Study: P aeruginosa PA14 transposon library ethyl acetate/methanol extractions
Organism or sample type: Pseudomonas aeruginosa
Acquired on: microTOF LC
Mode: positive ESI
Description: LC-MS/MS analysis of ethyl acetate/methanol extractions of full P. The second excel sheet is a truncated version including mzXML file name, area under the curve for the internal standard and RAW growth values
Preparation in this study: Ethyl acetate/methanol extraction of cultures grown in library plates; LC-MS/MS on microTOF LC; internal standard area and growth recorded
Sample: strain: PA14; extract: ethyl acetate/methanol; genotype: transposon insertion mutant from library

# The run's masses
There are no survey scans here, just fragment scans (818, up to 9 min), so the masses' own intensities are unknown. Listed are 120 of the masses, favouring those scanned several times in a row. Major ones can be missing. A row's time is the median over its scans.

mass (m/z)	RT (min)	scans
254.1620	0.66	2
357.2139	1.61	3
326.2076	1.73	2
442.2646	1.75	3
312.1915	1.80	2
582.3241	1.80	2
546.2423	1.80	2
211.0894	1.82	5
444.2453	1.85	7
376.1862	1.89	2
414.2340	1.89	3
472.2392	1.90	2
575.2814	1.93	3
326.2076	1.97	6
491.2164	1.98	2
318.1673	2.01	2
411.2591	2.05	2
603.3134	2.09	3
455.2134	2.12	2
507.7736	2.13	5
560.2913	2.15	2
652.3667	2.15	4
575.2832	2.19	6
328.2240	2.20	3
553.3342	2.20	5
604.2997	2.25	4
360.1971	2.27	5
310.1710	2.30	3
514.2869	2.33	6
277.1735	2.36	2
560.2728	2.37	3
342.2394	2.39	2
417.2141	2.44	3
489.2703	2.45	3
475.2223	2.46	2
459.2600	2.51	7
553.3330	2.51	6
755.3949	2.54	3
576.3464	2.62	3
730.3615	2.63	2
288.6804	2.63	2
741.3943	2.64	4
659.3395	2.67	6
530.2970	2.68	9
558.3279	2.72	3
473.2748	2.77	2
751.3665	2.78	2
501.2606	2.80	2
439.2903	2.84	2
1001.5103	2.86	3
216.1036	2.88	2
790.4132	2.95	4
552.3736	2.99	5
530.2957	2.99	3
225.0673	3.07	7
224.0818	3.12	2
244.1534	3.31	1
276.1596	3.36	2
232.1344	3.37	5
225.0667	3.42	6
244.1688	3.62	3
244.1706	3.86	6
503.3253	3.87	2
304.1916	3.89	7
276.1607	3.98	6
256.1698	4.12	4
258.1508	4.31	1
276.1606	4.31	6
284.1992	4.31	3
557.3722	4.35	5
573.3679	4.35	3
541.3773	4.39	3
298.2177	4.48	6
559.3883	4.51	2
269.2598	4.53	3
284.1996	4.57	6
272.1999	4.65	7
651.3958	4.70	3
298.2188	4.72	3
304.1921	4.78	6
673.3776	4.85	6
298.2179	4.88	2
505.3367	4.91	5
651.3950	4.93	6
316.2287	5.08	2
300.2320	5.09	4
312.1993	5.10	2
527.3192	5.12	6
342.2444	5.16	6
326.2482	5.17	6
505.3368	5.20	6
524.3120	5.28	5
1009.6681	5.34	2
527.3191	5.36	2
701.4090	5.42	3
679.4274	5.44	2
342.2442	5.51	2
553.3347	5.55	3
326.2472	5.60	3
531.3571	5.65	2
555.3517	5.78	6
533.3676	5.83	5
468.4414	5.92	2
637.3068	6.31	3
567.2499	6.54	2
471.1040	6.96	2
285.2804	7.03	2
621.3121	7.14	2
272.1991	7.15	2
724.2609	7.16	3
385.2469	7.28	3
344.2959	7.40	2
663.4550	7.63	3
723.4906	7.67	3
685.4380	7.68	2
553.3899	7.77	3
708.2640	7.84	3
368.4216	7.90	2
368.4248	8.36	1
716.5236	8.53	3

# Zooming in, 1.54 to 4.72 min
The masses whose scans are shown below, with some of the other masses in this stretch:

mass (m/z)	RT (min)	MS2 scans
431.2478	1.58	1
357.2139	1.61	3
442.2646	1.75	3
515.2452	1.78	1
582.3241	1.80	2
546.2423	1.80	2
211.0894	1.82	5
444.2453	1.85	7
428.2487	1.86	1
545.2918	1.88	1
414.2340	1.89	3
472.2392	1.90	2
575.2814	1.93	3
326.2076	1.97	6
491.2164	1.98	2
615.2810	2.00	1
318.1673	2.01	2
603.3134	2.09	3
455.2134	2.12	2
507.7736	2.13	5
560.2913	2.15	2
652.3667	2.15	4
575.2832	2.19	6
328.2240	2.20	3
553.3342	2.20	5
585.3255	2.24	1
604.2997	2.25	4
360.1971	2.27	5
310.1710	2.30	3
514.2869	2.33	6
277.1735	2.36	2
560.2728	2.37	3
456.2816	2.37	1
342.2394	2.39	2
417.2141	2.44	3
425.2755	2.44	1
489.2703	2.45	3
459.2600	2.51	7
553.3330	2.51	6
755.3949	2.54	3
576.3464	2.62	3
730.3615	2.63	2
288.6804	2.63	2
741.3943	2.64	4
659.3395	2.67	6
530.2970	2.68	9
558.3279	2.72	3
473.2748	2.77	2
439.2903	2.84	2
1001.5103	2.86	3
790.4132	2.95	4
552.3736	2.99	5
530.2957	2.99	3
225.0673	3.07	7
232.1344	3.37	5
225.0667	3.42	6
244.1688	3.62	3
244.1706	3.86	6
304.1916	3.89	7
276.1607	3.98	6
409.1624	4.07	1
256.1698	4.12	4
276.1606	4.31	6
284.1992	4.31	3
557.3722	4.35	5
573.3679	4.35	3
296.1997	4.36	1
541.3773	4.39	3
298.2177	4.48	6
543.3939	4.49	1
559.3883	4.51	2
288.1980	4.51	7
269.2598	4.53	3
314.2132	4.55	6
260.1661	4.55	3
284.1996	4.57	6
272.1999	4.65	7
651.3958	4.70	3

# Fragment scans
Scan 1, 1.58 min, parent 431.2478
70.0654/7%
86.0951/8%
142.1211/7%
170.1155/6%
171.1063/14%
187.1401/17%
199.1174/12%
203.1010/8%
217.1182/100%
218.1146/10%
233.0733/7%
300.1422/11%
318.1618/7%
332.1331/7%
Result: Likely formula C19H34N4O7 ([M+H]+, ion C19H35N4O7+). Estimated probability 0.93. Class: Polypeptides.
Chance of each structure for C19H34N4O7 [M+H]+: 0.06 CC(C)CC(N)C(=O)NC(C(=O)N1CCCC1C(=O)NC(C(=O)O)C(C)O)C(C)O (in silico); 0.05 CCC(C)C(N)C(=O)NC(C(=O)N1CCCC1C(=O)NC(C(=O)O)C(C)O)C(C)O (in silico); 0.89 something else
Annotated peaks: 300.1422 C14H22NO6+ loss of C5H13N3O; 233.0733 C15H9N2O+; 218.1146 C8H16N3O4+; 217.1182 C9H17N2O4+; 203.1010 C8H15N2O4+; 199.1174 C8H15N4O2+; 86.0951 C5H12N+; 70.0654 C4H8N+

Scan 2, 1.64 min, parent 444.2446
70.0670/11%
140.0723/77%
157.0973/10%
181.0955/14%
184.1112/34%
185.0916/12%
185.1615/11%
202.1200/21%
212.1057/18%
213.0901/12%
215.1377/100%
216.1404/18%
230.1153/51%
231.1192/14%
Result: Likely formula C19H33N5O7 ([M+H]+, ion C19H34N5O7+). Estimated probability 0.91.
Chance of each structure for C19H33N5O7 [M+H]+: 0.16 CC(C)C(NC(=O)C1CCCN1C(=O)C(NC(=O)C(N)CCC(N)=O)C(C)O)C(=O)O (in silico); 0.84 something else
Annotated peaks: 215.1377 C10H19N2O3+; 213.0901 C14H13O2+; 212.1057 C14H14NO+; 185.0916 C8H13N2O3+; 184.1112 C13H14N+; 157.0973 C7H13N2O2+; 140.0723 C7H10NO2+; 70.0670 C4H8N+

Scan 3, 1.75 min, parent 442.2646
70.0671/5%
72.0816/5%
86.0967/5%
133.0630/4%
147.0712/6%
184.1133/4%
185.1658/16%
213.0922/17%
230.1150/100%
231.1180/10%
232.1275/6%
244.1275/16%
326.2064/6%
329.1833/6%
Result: Likely formula C20H35N5O6 ([M+H]+, ion C20H36N5O6+). Estimated probability 0.95.
Chance of each structure for C20H35N5O6 [M+H]+: 0.09 CCC(C)C(N)C(=O)NC(C(=O)N1CCCC1C(=O)NC(CC(N)=O)C(=O)O)C(C)C (in silico); 0.06 CC(C)CC(N)C(=O)NC(C(=O)N1CCCC1C(=O)NC(CC(N)=O)C(=O)O)C(C)C (in silico); 0.85 something else
Annotated peaks: 232.1275 C9H18N3O4+; 213.0922 C14H13O2+; 185.1658 C10H21N2O+; 86.0967 C5H12N+; 72.0816 C4H10N+

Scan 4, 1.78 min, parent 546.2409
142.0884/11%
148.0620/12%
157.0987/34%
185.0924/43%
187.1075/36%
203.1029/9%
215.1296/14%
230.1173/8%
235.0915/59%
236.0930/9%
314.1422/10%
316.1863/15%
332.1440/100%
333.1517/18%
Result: Likely formula C22H35N5O11 ([M+H]+, ion C22H36N5O11+). Estimated probability 0.94. Class: Polypeptides.
Chance of each structure for C22H35N5O11 [M+H]+: 0.22 CC(C)C(NC(=O)C(N)CC(=O)O)C(=O)N1CCCC1C(=O)NC(CO)C(=O)NC(CCC(=O)O)C(=O)O (in silico); 0.78 something else
Annotated peaks: 235.0915 C8H15N2O6+; 230.1173 C14H16NO2+; 203.1029 C8H15N2O4+; 187.1075 C8H15N2O3+; 185.0924 C8H13N2O3+; 157.0987 C7H13N2O2+

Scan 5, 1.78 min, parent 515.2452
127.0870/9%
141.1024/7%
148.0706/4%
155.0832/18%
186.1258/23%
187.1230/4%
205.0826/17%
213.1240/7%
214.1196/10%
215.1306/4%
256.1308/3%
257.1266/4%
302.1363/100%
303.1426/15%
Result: Likely formula C21H34N6O9 ([M+H]+, ion C21H35N6O9+). Estimated probability 0.95.
Chance of each structure for C21H34N6O9 [M+H]+: 0.21 CC(C)C(NC(=O)C(N)CC(N)=O)C(=O)N1CCCC1C(=O)NCC(=O)NC(CCC(=O)O)C(=O)O (in silico); 0.79 something else
Annotated peaks: 214.1196 C9H16N3O3+; 213.1240 C10H17N2O3+; 187.1230 C12H15N2+; 155.0832 C7H11N2O2+; 141.1024 C7H13N2O+; 127.0870 C6H11N2O+

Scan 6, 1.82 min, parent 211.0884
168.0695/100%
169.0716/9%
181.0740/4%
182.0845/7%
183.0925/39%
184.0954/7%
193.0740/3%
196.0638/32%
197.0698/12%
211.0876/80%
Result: [M+H]+ of C13H10N2O: Pyocyanin, C[n+]1c2ccccc2nc2c([O-])cccc21. Estimated probability 0.90.
Chance of each structure for C13H10N2O [M+H]+: 0.90 Pyocyanin, C[n+]1c2ccccc2nc2c([O-])cccc21; 0.10 something else
Annotated peaks: 211.0876 C13H11N2O+ (precursor); 183.0925 C12H11N2+ loss of CO; 181.0740 C12H9N2+ loss of CH2O

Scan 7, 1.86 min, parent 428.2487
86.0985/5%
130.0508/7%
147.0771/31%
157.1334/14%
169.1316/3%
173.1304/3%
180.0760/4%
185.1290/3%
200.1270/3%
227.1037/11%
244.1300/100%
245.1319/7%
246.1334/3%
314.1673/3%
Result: Likely formula C19H33N5O6 ([M+H]+, ion C19H34N5O6+). Estimated probability 0.95. Class: Polypeptides.
Chance of each structure for C19H33N5O6 [M+H]+: 0.14 CCC(C)C(NC(=O)C(C)N)C(=O)N1CCCC1C(=O)NC(CCC(N)=O)C(=O)O (in silico); 0.09 CC(C)CC(NC(=O)C(C)N)C(=O)N1CCCC1C(=O)NC(CCC(N)=O)C(=O)O (in silico); 0.77 something else
Annotated peaks: 244.1300 C10H18N3O4+ loss of C9H16N2O2; 227.1037 C10H15N2O4+; 157.1334 C8H17N2O+; 147.0771 C5H11N2O3+; 130.0508 C5H8NO3+

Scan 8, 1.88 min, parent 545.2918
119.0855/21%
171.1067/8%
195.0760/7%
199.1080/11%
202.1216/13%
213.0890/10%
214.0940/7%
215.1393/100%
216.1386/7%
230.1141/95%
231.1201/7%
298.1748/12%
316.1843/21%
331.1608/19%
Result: Likely formula C23H40N6O9 ([M+H]+, ion C23H41N6O9+). Estimated probability 0.95. Class: Carboxylic acids and derivatives.
Chance of each structure for C23H40N6O9 [M+H]+: 0.22 CC(C)C(NC(=O)C1CCCN1C(=O)C(NC(=O)C(CCC(N)=O)NC(=O)C(N)C(C)O)C(C)O)C(=O)O (in silico); 0.78 something else
Annotated peaks: 230.1141 C9H16N3O4+; 216.1386 C14H18NO+; 215.1393 C10H19N2O3+; 202.1216 C13H16NO+; 199.1080 C9H15N2O3+; 195.0760 C9H11N2O3+; 119.0855 C9H11+

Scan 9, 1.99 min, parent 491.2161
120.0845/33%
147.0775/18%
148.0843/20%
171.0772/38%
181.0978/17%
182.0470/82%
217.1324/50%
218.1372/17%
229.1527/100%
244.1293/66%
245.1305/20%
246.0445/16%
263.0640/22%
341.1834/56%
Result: Likely formula C20H34N4O8S ([M+H]+, ion C20H35N4O8S+). Estimated probability 0.91.
Annotated peaks: 246.0445 C9H12NO5S+; 244.1293 C10H18N3O4+; 229.1527 C11H21N2O3+; 217.1324 C13H17N2O+; 182.0470 C5H12NO4S+; 181.0978 C9H13N2O2+; 171.0772 C7H11N2O3+; 147.0775 C5H11N2O3+; 120.0845 C5H14NS+

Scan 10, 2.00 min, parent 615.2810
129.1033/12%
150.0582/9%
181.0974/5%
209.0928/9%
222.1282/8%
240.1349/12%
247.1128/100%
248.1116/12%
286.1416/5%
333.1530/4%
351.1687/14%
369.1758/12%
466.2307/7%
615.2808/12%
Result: Likely formula C26H42N6O9S ([M+H]+, ion C26H43N6O9S+). Estimated probability 0.96.
Chance of each structure for C26H42N6O9S [M+H]+: 0.22 CSCCC(NC(=O)C1CCCN1C(=O)C(CCC(=O)O)NC(=O)C(CCCCN)NC(=O)C1CCC(=O)N1)C(=O)O (in silico); 0.78 something else
Annotated peaks: 615.2808 C26H43N6O9S+ (precursor); 209.0928 C10H13N2O3+; 181.0974 C9H13N2O2+; 150.0582 C5H12NO2S+; 129.1033 C6H13N2O+

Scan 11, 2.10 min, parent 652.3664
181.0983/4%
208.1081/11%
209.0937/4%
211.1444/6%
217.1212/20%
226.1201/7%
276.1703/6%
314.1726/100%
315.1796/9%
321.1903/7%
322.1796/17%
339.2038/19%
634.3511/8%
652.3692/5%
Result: Likely formula C30H49N7O9 ([M+H]+, ion C30H50N7O9+). Estimated probability 0.95. Class: Polypeptides.
Chance of each structure for C30H49N7O9 [M+H]+: 0.16 CC(C)CC(NC(=O)C1CCCN1C(=O)C(N)CCC(N)=O)C(=O)N1CCCC1C(=O)N1CCCC1C(=O)NC(C(=O)O)C(C)O (in silico); 0.84 something else
Annotated peaks: 652.3692 C30H50N7O9+ (precursor); 634.3511 C30H48N7O8+ loss of H2O; 276.1703 C15H22N3O2+; 211.1444 C11H19N2O2+; 208.1081 C10H14N3O2+

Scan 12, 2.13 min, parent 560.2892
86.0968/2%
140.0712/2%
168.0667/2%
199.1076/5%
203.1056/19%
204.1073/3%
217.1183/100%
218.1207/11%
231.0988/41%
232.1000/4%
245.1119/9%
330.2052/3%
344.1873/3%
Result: Ion formula C24H42N5O10+; adduct and structure open. Estimated probability 0.94. Class: Polypeptides.
Annotated peaks: 217.1183 C9H17N2O4+; 203.1056 C13H15O2+; 199.1076 C9H15N2O3+

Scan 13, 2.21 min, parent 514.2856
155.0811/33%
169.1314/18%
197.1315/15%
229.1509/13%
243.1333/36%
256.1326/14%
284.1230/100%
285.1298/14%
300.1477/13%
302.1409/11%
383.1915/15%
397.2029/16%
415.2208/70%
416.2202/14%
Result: Likely formula C23H39N5O8 ([M+H]+, ion C23H40N5O8+). Estimated probability 0.91.
Chance of each structure for C23H39N5O8 [M+H]+: 0.07 CC(C)CC(NC(=O)C(CCC(=O)O)NC(=O)CNC(=O)C1CCCN1C(=O)C(N)C(C)C)C(=O)O (in silico); 0.04 CCC(C)C(NC(=O)C(CCC(=O)O)NC(=O)CNC(=O)C1CCCN1C(=O)C(N)C(C)C)C(=O)O (in silico); 0.89 something else
Annotated peaks: 416.2202 C22H30N3O5+; 415.2208 C18H31N4O7+ loss of C5H9NO; 383.1915 C17H27N4O6+ loss of C6H13NO2; 300.1477 C8H22N5O7+; 256.1326 C16H18NO2+; 243.1333 C11H19N2O4+; 197.1315 C15H17+; 155.0811 C7H11N2O2+

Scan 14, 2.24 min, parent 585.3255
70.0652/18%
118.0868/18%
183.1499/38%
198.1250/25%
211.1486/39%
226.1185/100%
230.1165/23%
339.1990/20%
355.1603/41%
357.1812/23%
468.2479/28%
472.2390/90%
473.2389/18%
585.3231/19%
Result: Likely formula C26H44N6O9 ([M+H]+, ion C26H45N6O9+). Estimated probability 0.98.
Chance of each structure for C26H44N6O9 [M+H]+: 0.11 CC(C)CC(N)C(=O)N1CCCC1C(=O)NC(CCC(N)=O)C(=O)NC(CCC(=O)O)C(=O)NC(C(=O)O)C(C)C (in silico); 0.06 CCC(C)C(N)C(=O)N1CCCC1C(=O)NC(CCC(N)=O)C(=O)NC(CCC(=O)O)C(=O)NC(C(=O)O)C(C)C (in silico); 0.83 something else
Annotated peaks: 585.3231 C26H45N6O9+ (precursor); 468.2479 C21H34N5O7+ loss of C5H11NO2; 230.1165 C14H16NO2+; 226.1185 C10H16N3O3+; 211.1486 C16H19+; 183.1499 C10H19N2O+; 118.0868 C5H12NO2+; 70.0652 C4H8N+

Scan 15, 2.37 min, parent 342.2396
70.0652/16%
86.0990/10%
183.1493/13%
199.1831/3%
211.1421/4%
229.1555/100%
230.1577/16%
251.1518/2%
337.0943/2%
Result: diprotin A, CCC(C)C(N)C(=O)N1CCCC1C(=O)NC(C(=O)O)C(C)CC or a close isomer (C17H31N3O4, [M+H]+). Estimated probability 0.95. Class: Carboxylic acids and derivatives.
Chance of each structure for C17H31N3O4 [M+H]+: 0.15 diprotin A, CCC(C)C(N)C(=O)N1CCCC1C(=O)NC(C(=O)O)C(C)CC; 0.04 Leu-Pro-Ile, CCC(C)C(NC(=O)C1CCCN1C(=O)C(N)CC(C)C)C(=O)O; 0.04 Ile-Pro-Leu, CCC(C)C(N)C(=O)N1CCCC1C(=O)NC(CC(C)C)C(=O)O; 0.77 something else
Annotated peaks: 229.1555 C11H21N2O3+ loss of C6H11NO; 211.1421 C11H19N2O2+ loss of C6H13NO2; 183.1493 C10H19N2O+ loss of C7H13NO3; 70.0652 C4H8N+

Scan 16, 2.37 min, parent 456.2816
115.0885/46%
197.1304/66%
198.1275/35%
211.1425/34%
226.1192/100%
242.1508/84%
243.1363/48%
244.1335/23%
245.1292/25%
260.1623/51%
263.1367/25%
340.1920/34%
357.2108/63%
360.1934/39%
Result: Likely formula C21H37N5O6 ([M+H]+, ion C21H38N5O6+). Estimated probability 0.95.
Chance of each structure for C21H37N5O6 [M+H]+: 0.15 CC(C)CC(NC(=O)C(CCC(N)=O)NC(=O)C1CCCN1C(=O)C(N)C(C)C)C(=O)O (in silico); 0.05 CCC(C)C(NC(=O)C(CCC(N)=O)NC(=O)C1CCCN1C(=O)C(N)C(C)C)C(=O)O (in silico); 0.80 something else
Annotated peaks: 360.1934 C19H26N3O4+; 357.2108 C16H29N4O5+ loss of C5H9NO; 245.1292 C14H17N2O2+; 244.1335 C15H18NO2+; 242.1508 C11H20N3O3+; 226.1192 C10H16N3O3+; 198.1275 C14H16N+

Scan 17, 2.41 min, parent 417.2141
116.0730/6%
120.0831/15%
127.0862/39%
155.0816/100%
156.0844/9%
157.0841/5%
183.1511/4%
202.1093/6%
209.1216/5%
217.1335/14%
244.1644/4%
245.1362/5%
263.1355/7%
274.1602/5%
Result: Likely formula C21H28N4O5 ([M+H]+, ion C21H29N4O5+). Estimated probability 0.93. Class: Polypeptides.
Chance of each structure for C21H28N4O5 [M+H]+: 0.14 NCC(=O)N1CCCC1C(=O)NC(Cc1ccccc1)C(=O)N1CCCC1C(=O)O (in silico); 0.86 something else
Annotated peaks: 274.1602 C20H20N+; 263.1355 C9H19N4O5+ loss of C12H10; 245.1362 C12H21O5+ loss of C9H8N4; 244.1644 C11H22N3O3+ loss of C10H7NO2; 217.1335 C13H17N2O+; 183.1511 C10H19N2O+; 155.0816 C7H11N2O2+; 127.0862 C6H11N2O+

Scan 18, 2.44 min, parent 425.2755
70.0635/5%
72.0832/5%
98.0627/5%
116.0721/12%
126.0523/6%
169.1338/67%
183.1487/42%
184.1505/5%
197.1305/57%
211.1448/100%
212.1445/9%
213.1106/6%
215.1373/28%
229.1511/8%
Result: Likely formula C21H36N4O5 ([M+H]+, ion C21H37N4O5+). Estimated probability 0.96.
Chance of each structure for C21H36N4O5 [M+H]+: 0.14 CC(C)CC(N)C(=O)N1CCCC1C(=O)NC(C(=O)N1CCCC1C(=O)O)C(C)C (in silico); 0.04 CCC(C)C(N)C(=O)N1CCCC1C(=O)NC(C(=O)N1CCCC1C(=O)O)C(C)C (in silico); 0.82 something else
Annotated peaks: 215.1373 C10H19N2O3+; 212.1445 C15H18N+; 211.1448 C11H19N2O2+; 183.1487 C10H19N2O+; 169.1338 C9H17N2O+; 116.0721 C5H10NO2+; 70.0635 C4H8N+

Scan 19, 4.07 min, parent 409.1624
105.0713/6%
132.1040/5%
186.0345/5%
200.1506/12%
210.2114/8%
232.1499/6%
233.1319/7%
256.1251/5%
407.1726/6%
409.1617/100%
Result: Ion formula probably C22H26NaO6+. A better scan would help confirm this.

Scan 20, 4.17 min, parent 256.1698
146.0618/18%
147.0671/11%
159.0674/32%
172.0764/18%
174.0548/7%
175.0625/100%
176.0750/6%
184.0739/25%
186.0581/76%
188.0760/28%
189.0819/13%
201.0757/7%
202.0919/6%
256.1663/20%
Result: Likely calcium adduct ion: CaC13H28O2+. May be an in-source fragment. Estimated probability 0.89.

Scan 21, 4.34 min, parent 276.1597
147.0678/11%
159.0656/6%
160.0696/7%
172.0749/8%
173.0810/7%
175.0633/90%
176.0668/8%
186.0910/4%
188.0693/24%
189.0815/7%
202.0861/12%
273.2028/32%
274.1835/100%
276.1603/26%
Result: Likely formula C16H21NO3 ([M+H]+, ion C16H22NO3+). Estimated probability 0.89. Class: Quinolines and derivatives.
Chance of each structure: 0.14 2-heptyl-1,3-dihydroxyquinolin-4-one, CCCCCCCc1c(O)c(=O)c2ccccc2n1O as [M+H]+; 0.11 1-hydroxy-2-(7-hydroxyheptyl)quinolin-1-ium-4-ol, OCCCCCCCc1cc(O)c2ccccc2[n+]1O as [M+H]+; 0.11 3-hydroxy-2-(7-hydroxyheptyl)-1H-quinolin-4-one, OCCCCCCCc1nc2ccccc2c(O)c1O as [M+H]+ (in silico); 0.64 something else
Annotated peaks: 276.1603 C16H22NO3+ (precursor); 202.0861 C12H12NO2+ loss of C4H10O; 188.0693 C11H10NO2+ loss of C5H12O; 186.0910 C12H12NO+ loss of C4H10O2; 172.0749 C11H10NO+ loss of C5H12O2

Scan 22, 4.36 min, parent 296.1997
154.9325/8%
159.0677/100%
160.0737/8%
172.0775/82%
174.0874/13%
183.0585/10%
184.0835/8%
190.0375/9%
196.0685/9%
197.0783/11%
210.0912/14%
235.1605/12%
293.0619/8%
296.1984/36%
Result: Ion formula probably C20H26NO+. A better scan would help confirm this. Estimated probability 0.84.
Annotated peaks: 296.1984 C20H26NO+ (precursor); 210.0912 C14H12NO+ loss of C6H14; 172.0775 C11H10NO+ loss of C9H16

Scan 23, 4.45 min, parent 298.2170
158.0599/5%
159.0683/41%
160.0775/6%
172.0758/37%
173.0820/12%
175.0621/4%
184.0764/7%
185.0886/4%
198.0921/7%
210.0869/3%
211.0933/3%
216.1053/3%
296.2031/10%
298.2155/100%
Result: [M+H]+ of C20H27NO; a weak lead is CCCCCCCCC=CCc1cc(=O)c2ccccc2[nH]1 or something close to it. Estimated probability 0.64. Class: Quinolines and derivatives.
Chance of each structure for C20H27NO [M+H]+: 0.50 CCCCCCCCC=CCc1cc(=O)c2ccccc2[nH]1; 0.06 2-[(E)-dec-1-enyl]-1-methylquinolin-4-one, CCCCCCCCC=Cc1cc(=O)c2ccccc2n1C; 0.04 2-octyl-1-prop-1-enylquinolin-4-one, CC=Cn1c(CCCCCCCC)cc(=O)c2ccccc21; 0.40 something else
Annotated peaks: 298.2155 C20H28NO+ (precursor); 198.0921 C13H12NO+ loss of C7H16; 184.0764 C12H10NO+ loss of C8H18; 172.0758 C11H10NO+ loss of C9H18; 160.0775 C10H10NO+ loss of C10H18; 158.0599 C10H8NO+ loss of C10H20

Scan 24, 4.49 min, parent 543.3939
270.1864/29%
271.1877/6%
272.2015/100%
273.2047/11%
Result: Ion formula probably C36H51N2O2+. Estimated probability 0.82.
Annotated peaks: 272.2015 C18H26NO+; 270.1864 C18H24NO+

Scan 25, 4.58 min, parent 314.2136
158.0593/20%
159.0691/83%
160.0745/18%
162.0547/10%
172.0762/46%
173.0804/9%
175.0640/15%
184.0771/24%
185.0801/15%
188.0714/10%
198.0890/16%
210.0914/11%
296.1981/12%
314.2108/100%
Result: Likely formula C20H27NO2 ([M+H]+, ion C20H28NO2+). Estimated probability 0.92.
Annotated peaks: 314.2108 C20H28NO2+ (precursor); 296.1981 C20H26NO+ loss of H2O; 198.0890 C13H12NO+ loss of C7H16O; 188.0714 C11H10NO2+ loss of C9H18; 184.0771 C12H10NO+ loss of C8H18O; 172.0762 C11H10NO+ loss of C9H18O; 162.0547 C9H8NO2+ loss of C11H20; 158.0593 C10H8NO+ loss of C10H20O

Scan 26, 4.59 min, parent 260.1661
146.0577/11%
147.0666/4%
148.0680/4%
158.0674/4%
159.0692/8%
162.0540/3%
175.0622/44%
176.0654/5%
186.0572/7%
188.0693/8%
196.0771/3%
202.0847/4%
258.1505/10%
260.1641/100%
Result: Likely calcium adduct ion: CaC15H26N+. Estimated probability 0.53.

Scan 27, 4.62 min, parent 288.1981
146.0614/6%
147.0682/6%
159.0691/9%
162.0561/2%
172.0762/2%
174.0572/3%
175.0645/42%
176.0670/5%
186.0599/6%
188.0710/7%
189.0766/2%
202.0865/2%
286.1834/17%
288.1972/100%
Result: Likely calcium adduct ion: CaC17H30N+. Estimated probability 0.56.

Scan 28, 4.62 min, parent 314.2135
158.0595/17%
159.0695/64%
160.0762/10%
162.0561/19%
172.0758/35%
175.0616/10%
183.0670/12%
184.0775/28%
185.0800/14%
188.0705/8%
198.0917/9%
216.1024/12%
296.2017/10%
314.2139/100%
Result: Likely formula C20H27NO2 ([M+H]+, ion C20H28NO2+). Estimated probability 0.91. Class: Quinolines and derivatives.
Annotated peaks: 296.2017 C20H26NO+ loss of H2O; 216.1024 C13H14NO2+ loss of C7H14; 198.0917 C13H12NO+ loss of C7H16O; 188.0705 C11H10NO2+ loss of C9H18; 184.0775 C12H10NO+ loss of C8H18O; 172.0758 C11H10NO+ loss of C9H18O; 162.0561 C9H8NO2+ loss of C11H20; 160.0762 C10H10NO+ loss of C10H18O; 158.0595 C10H8NO+ loss of C10H20O

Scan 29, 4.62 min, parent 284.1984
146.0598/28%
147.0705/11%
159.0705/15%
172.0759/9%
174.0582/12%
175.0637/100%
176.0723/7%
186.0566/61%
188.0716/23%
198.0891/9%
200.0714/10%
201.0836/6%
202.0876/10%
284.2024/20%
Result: Likely calcium adduct ion: CaC13H30N3O+. Estimated probability 0.91.

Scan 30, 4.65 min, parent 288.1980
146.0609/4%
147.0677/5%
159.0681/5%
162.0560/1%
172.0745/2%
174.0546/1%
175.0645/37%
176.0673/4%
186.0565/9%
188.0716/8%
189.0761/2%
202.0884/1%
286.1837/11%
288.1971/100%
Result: Ion formula C18H26NO2+; adduct and structure open. Estimated probability 1.00. Class: Quinolines and derivatives.
Annotated peaks: 288.1971 C18H26NO2+ (precursor); 188.0716 C11H10NO2+ loss of C7H16; 172.0745 C11H10NO+ loss of C7H16O; 146.0609 C9H8NO+ loss of C9H18O

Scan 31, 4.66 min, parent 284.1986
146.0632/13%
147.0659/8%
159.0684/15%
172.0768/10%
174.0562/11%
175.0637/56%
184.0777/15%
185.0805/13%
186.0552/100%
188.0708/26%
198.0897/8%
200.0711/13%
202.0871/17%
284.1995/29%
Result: Likely calcium adduct ion: CaC13H30N3O+. Estimated probability 0.91.

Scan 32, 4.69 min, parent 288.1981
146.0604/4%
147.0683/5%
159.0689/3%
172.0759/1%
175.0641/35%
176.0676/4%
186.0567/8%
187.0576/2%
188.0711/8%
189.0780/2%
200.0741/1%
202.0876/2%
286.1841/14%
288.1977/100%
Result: Likely calcium adduct ion: CaC17H30N+. Estimated probability 0.56.

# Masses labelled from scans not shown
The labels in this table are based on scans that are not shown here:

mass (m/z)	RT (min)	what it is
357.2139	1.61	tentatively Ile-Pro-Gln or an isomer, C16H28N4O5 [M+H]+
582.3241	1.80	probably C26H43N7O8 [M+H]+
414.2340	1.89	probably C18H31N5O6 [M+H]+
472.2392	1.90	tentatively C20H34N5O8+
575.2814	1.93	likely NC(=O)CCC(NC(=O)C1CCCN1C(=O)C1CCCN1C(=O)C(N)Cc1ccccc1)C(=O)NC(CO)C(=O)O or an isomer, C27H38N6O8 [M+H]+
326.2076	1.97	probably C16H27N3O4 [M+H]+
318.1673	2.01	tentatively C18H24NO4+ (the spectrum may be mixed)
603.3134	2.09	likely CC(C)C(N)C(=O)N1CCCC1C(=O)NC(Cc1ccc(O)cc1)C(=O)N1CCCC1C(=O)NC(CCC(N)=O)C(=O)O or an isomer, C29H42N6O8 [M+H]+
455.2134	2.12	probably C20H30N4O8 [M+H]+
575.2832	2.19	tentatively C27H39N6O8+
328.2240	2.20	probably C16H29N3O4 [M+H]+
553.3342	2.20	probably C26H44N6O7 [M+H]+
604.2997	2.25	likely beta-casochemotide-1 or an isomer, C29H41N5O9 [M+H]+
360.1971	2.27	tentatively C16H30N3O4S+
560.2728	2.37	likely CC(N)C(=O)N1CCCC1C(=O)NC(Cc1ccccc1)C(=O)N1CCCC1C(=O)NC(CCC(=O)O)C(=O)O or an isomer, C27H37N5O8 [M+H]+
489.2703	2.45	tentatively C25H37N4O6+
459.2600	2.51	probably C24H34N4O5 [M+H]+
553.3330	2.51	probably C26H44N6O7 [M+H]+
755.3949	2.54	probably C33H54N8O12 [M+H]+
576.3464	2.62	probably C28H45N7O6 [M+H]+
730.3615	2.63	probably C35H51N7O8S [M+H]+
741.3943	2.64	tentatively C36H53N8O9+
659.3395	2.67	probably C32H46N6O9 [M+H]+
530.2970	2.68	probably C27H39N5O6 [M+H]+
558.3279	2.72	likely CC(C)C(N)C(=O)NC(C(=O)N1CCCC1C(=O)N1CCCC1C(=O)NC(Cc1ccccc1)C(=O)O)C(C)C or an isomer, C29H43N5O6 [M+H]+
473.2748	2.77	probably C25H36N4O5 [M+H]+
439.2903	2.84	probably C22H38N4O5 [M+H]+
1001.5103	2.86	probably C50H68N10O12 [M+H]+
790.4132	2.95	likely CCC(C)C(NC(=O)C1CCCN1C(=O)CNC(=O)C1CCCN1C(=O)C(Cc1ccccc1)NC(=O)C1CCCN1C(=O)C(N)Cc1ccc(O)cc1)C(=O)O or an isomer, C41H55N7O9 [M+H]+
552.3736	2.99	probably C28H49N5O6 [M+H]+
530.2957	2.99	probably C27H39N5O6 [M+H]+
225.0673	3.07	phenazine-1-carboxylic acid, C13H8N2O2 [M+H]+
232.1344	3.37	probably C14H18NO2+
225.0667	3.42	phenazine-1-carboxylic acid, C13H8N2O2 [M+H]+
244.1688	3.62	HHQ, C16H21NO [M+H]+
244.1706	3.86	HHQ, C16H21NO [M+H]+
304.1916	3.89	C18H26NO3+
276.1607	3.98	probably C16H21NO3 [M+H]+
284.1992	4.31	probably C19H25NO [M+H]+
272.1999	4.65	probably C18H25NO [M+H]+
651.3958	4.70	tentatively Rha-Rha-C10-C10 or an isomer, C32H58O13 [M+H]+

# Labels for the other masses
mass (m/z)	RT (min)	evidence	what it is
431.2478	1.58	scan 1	probably C19H34N4O7 [M+H]+
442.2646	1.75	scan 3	probably C20H35N5O6 [M+H]+
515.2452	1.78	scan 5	probably C21H34N6O9 [M+H]+
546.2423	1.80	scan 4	probably C22H35N5O11 [M+H]+
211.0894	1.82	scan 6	Pyocyanin, C13H10N2O [M+H]+
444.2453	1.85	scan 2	probably C19H33N5O7 [M+H]+
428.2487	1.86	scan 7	probably C19H33N5O6 [M+H]+
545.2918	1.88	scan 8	probably C23H40N6O9 [M+H]+
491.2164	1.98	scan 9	probably C20H34N4O8S [M+H]+
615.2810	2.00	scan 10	probably C26H42N6O9S [M+H]+
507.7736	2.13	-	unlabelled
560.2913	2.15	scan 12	C24H42N5O10+
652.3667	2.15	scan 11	probably C30H49N7O9 [M+H]+
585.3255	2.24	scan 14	probably C26H44N6O9 [M+H]+
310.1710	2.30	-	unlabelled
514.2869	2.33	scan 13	probably C23H39N5O8 [M+H]+
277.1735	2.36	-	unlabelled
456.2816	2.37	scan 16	probably C21H37N5O6 [M+H]+
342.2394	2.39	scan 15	diprotin A or an isomer, C17H31N3O4 [M+H]+
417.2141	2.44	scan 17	probably C21H28N4O5 [M+H]+
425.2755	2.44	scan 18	probably C21H36N4O5 [M+H]+
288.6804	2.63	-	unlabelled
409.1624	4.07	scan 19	tentatively C22H26NaO6+
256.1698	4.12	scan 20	probably a calcium adduct ion
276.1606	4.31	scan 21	probably C16H21NO3 [M+H]+
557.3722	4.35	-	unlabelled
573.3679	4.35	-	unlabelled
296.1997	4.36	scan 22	tentatively C20H26NO+
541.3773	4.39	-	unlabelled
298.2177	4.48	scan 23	tentatively CCCCCCCCC=CCc1cc(=O)c2ccccc2[nH]1 or an isomer, C20H27NO [M+H]+
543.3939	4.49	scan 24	tentatively C36H51N2O2+
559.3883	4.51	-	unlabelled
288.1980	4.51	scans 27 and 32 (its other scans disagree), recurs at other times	probably a calcium adduct ion (perhaps background, or a peak's tail)
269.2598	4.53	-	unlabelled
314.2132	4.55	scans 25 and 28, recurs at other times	probably C20H27NO2 [M+H]+ (perhaps background, or a peak's tail)
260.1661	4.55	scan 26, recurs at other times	probably a calcium adduct ion (perhaps background, or a peak's tail)
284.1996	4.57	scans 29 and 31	probably a calcium adduct ion